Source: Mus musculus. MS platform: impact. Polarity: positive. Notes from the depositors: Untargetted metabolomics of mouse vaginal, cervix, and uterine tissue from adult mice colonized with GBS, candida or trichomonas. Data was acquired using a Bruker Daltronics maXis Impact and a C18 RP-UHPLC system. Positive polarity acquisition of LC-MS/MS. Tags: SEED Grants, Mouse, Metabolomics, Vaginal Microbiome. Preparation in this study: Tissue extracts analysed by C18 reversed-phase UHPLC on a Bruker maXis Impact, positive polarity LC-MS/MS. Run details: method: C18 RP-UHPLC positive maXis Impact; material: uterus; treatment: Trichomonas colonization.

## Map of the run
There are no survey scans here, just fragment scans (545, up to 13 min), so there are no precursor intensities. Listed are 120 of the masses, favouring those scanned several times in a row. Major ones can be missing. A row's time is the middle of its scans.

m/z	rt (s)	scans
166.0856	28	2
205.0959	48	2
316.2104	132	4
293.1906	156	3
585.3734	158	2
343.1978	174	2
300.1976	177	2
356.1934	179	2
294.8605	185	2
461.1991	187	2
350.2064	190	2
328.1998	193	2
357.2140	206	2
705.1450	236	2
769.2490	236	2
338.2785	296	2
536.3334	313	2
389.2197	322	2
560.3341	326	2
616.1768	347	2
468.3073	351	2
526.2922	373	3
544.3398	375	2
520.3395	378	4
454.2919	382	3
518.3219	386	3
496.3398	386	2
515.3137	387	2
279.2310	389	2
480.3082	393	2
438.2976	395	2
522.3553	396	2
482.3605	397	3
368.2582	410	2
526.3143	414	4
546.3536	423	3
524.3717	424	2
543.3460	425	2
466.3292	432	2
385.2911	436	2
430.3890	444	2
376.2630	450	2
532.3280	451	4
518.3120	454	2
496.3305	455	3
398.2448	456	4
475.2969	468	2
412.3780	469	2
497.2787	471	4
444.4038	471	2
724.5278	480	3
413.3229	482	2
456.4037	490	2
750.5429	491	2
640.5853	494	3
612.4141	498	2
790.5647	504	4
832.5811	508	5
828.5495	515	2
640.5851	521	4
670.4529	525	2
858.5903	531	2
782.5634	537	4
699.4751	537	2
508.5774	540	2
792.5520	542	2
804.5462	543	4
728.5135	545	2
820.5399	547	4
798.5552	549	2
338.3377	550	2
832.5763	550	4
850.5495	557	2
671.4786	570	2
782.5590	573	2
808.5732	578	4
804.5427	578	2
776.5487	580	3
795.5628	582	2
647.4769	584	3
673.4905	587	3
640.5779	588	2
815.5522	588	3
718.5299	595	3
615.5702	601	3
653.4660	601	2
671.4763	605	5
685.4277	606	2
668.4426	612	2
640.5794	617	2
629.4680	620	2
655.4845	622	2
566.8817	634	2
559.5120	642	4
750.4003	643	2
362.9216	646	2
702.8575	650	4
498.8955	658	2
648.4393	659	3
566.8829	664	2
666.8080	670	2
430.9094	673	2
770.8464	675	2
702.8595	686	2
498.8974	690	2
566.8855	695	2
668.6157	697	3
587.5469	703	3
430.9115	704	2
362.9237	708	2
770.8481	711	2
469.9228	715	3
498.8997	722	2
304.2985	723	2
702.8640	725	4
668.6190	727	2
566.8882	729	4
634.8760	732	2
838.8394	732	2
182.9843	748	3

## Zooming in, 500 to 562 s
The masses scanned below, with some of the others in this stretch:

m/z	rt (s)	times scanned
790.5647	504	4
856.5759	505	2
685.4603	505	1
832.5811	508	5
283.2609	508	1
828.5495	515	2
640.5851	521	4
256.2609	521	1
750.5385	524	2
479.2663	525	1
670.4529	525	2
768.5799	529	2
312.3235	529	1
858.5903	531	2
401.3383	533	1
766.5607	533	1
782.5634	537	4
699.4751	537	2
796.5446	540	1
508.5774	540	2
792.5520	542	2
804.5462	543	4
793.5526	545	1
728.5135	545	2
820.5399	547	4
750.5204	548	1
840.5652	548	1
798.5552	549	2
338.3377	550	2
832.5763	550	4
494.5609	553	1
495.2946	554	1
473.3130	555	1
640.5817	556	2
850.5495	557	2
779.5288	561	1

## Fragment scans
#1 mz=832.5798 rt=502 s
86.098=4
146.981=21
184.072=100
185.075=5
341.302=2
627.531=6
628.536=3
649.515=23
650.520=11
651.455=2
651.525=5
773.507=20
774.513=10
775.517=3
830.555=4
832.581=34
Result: Best ion formula, uncertain: C46H84NNaO8P+. Estimated probability 0.61. Class: Glycerophospholipids.
Assigned peaks: 832.581: C46H84NNaO8P+ precursor | 774.513: C43H76NaO8P+• | 773.507: C43H75NaO8P+ loss of C3H9N | 146.981: C2H5NaO4P+

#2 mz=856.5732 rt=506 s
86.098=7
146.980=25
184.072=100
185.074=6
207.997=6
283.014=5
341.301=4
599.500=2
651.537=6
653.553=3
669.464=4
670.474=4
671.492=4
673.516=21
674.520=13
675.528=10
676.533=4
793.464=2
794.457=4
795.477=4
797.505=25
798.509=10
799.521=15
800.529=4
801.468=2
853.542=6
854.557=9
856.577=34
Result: Best ion formula, uncertain: C48H82NNaO8P+. What was isolated is the M+2 isotope of that ion. Estimated probability 0.80.

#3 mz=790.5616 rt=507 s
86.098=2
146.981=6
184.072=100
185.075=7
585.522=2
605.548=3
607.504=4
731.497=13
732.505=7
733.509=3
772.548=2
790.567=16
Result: The ion is C42H81NO10P+. A better scan would help confirm this.

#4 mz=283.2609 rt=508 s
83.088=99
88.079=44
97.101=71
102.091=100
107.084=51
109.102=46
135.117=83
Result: The ion is C18H35O2+.

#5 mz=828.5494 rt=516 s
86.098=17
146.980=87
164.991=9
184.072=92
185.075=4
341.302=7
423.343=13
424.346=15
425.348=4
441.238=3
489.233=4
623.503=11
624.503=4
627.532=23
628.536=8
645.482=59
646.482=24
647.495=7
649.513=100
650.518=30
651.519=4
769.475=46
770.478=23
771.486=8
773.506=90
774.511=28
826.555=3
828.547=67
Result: Best ion formula, uncertain: C46H80NNaO8P+. Estimated probability 0.53.
Assigned peaks: 828.547: C46H80NNaO8P+ precursor | 773.506: C43H75NaO8P+ loss of C3H5N | 769.475: C43H71NaO8P+ loss of C3H9N | 423.343: C24H48NaO4+ | 86.098: C5H12N+

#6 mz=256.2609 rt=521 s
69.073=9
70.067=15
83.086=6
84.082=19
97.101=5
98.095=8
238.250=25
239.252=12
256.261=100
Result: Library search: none. Formula: undetermined. Neutral losses: H2O to 238.250.

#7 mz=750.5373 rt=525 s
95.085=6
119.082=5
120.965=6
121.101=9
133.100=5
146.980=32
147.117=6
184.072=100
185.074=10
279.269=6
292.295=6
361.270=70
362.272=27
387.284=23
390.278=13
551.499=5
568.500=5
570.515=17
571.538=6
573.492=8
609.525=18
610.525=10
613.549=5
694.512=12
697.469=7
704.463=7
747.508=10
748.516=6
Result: The ion is C43H77NO7P+.

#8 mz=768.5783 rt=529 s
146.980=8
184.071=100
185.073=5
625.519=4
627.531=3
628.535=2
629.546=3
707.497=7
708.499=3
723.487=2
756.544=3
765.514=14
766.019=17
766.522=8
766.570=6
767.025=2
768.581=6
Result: Best ion formula, uncertain: C44H81NO7P+. What was isolated is the M+2 isotope of that ion.

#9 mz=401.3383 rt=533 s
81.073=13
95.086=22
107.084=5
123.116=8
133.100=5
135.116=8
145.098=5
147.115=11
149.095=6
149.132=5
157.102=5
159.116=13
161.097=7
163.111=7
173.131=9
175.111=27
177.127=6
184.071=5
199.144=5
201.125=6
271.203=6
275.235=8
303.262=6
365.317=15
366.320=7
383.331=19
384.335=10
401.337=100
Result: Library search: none. Ranked ion formulas (unconfirmed): C27H45O2+ 0.60. If C27H45O2+: fragment formulas: 383.331 C27H43O+, 177.127 C12H17O+, 175.111 C12H15O+, 161.097 C11H13O+, 159.116 C12H15+, 157.102 C12H13+, 149.132 C11H17+, 149.095 C10H13O+, 135.116 C10H15+, 95.086 C7H11+. Neutral losses: 2 H2O to 365.317.

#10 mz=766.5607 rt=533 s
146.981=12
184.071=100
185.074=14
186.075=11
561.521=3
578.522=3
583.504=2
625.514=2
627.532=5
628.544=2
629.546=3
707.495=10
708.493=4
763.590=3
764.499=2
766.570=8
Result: Best ion formula, uncertain: C40H81NO10P+.

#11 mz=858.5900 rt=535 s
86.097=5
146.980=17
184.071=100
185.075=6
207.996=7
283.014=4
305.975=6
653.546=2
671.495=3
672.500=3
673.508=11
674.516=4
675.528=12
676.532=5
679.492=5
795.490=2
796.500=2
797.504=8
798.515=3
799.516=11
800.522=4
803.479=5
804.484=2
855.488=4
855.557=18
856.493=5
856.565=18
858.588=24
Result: Best ion formula, uncertain: C48H84NNaO8P+. What was isolated is the M+2 isotope of that ion. Estimated probability 0.59.

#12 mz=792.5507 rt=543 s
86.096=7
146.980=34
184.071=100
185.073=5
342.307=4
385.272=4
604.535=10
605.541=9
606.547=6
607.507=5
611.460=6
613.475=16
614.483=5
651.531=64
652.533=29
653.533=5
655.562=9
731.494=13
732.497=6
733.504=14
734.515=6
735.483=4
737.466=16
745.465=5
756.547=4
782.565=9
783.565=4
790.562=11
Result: Best ion formula, uncertain: C45H79NO8P+. A better scan would help confirm this.

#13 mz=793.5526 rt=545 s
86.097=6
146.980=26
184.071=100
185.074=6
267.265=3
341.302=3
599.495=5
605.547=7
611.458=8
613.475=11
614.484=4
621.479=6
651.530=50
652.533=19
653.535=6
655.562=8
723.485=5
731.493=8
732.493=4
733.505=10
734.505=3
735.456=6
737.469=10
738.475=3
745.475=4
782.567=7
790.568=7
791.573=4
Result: Best ion formula, uncertain: C45H79NO8P+. What was isolated is the M+1 isotope of that ion.

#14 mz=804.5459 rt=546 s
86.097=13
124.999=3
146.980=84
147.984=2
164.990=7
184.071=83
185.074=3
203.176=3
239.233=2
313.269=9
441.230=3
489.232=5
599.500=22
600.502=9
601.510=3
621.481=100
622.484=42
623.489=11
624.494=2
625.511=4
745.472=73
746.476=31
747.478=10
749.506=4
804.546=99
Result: A weak lead: PC 36:4, C44H80NO8P, [M+Na]+. Estimated probability 0.61.
Assigned peaks: 804.546: C44H80NNaO8P+ precursor | 86.097: C5H12N+

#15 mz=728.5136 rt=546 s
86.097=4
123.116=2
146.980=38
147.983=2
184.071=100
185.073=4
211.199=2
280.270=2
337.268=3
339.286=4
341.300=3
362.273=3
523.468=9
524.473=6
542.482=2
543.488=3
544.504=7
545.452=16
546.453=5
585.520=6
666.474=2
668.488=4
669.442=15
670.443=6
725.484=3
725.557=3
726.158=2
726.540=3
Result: Best ion formula, uncertain: C38H76NNaO8P+. A better scan would help confirm this. Estimated probability 0.64.
Assigned peaks: 585.520: C37H70NaO3+ | 86.097: C5H12N+

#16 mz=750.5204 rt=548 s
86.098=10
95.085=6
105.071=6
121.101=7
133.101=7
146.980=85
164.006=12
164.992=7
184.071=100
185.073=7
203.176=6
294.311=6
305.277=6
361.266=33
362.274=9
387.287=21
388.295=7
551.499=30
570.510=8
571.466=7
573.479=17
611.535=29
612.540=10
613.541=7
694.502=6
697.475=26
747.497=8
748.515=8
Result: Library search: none. Formula: undetermined. Low-mass fragments fit 133.101 C10H13+, 121.101 C9H13+, 95.085 C7H11+.

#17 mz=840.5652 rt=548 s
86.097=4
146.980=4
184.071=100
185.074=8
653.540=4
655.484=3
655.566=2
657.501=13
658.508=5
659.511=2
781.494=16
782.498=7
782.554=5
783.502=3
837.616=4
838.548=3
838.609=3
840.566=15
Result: Best ion formula, uncertain: C44H84NNaO10P+. Another ion of the same compound would help confirm this. Estimated probability 0.63.

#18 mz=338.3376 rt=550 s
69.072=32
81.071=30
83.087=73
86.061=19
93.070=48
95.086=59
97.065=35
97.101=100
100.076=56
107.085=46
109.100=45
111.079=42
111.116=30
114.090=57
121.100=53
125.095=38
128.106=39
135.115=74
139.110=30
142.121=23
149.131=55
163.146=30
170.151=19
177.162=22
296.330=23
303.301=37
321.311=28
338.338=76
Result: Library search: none. Formula: undetermined. Neutral losses: NH3 to 321.311, H2O + NH3 to 303.301. Low-mass fragments fit 111.116 C8H15+, 107.085 C8H11+, 97.101 C7H13+, 95.086 C7H11+, 93.070 C7H9+, 86.061 C4H8NO+, 81.071 C6H9+.

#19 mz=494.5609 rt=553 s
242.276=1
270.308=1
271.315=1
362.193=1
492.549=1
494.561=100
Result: Reads as inorganic or metal-containing ion. A better scan would help confirm this. Estimated probability 0.64.

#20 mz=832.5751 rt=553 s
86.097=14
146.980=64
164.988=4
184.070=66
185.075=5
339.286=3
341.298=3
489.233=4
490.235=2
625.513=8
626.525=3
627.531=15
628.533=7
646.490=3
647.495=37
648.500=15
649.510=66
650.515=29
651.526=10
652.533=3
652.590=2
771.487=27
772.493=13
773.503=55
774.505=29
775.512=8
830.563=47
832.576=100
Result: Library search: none. Formula: undetermined. Neutral losses: C3H9N to 773.503. Low-mass fragments fit 86.097 C5H12N+.

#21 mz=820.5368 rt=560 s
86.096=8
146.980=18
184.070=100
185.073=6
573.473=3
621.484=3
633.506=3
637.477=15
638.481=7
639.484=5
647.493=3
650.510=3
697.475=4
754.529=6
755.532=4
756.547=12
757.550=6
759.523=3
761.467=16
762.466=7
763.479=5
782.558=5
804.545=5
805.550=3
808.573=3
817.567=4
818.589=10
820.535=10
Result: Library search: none. Formula: undetermined. Neutral losses: C3H9N to 761.467. Low-mass fragments fit 86.096 C5H12N+.

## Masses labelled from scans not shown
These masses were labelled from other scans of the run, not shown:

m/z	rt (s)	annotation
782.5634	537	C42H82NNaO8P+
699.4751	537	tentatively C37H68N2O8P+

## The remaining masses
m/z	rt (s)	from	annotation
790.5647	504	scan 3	probably C42H81NO10P+
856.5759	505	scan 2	perhaps an isotope peak of C48H82NNaO8P+
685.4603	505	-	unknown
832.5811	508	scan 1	tentatively C46H84NNaO8P+
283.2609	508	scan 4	probably C18H35O2+
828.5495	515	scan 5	tentatively C46H80NNaO8P+
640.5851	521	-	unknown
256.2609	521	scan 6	unknown
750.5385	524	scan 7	probably C43H77NO7P+
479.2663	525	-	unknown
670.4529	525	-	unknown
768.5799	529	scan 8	perhaps an isotope peak of C44H81NO7P+
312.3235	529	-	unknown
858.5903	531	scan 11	perhaps an isotope peak of C48H84NNaO8P+
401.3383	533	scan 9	unknown
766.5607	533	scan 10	tentatively C40H81NO10P+
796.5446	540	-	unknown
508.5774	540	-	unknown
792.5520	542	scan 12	tentatively C45H79NO8P+
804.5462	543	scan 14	tentatively PC 36:4, C44H80NO8P [M+Na]+
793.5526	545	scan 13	perhaps an isotope peak of C45H79NO8P+
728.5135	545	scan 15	tentatively C38H76NNaO8P+
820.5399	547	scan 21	unknown
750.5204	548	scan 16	unknown
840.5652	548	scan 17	tentatively C44H84NNaO10P+
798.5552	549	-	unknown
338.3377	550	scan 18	unknown
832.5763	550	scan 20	unknown
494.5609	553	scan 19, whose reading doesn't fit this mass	unknown
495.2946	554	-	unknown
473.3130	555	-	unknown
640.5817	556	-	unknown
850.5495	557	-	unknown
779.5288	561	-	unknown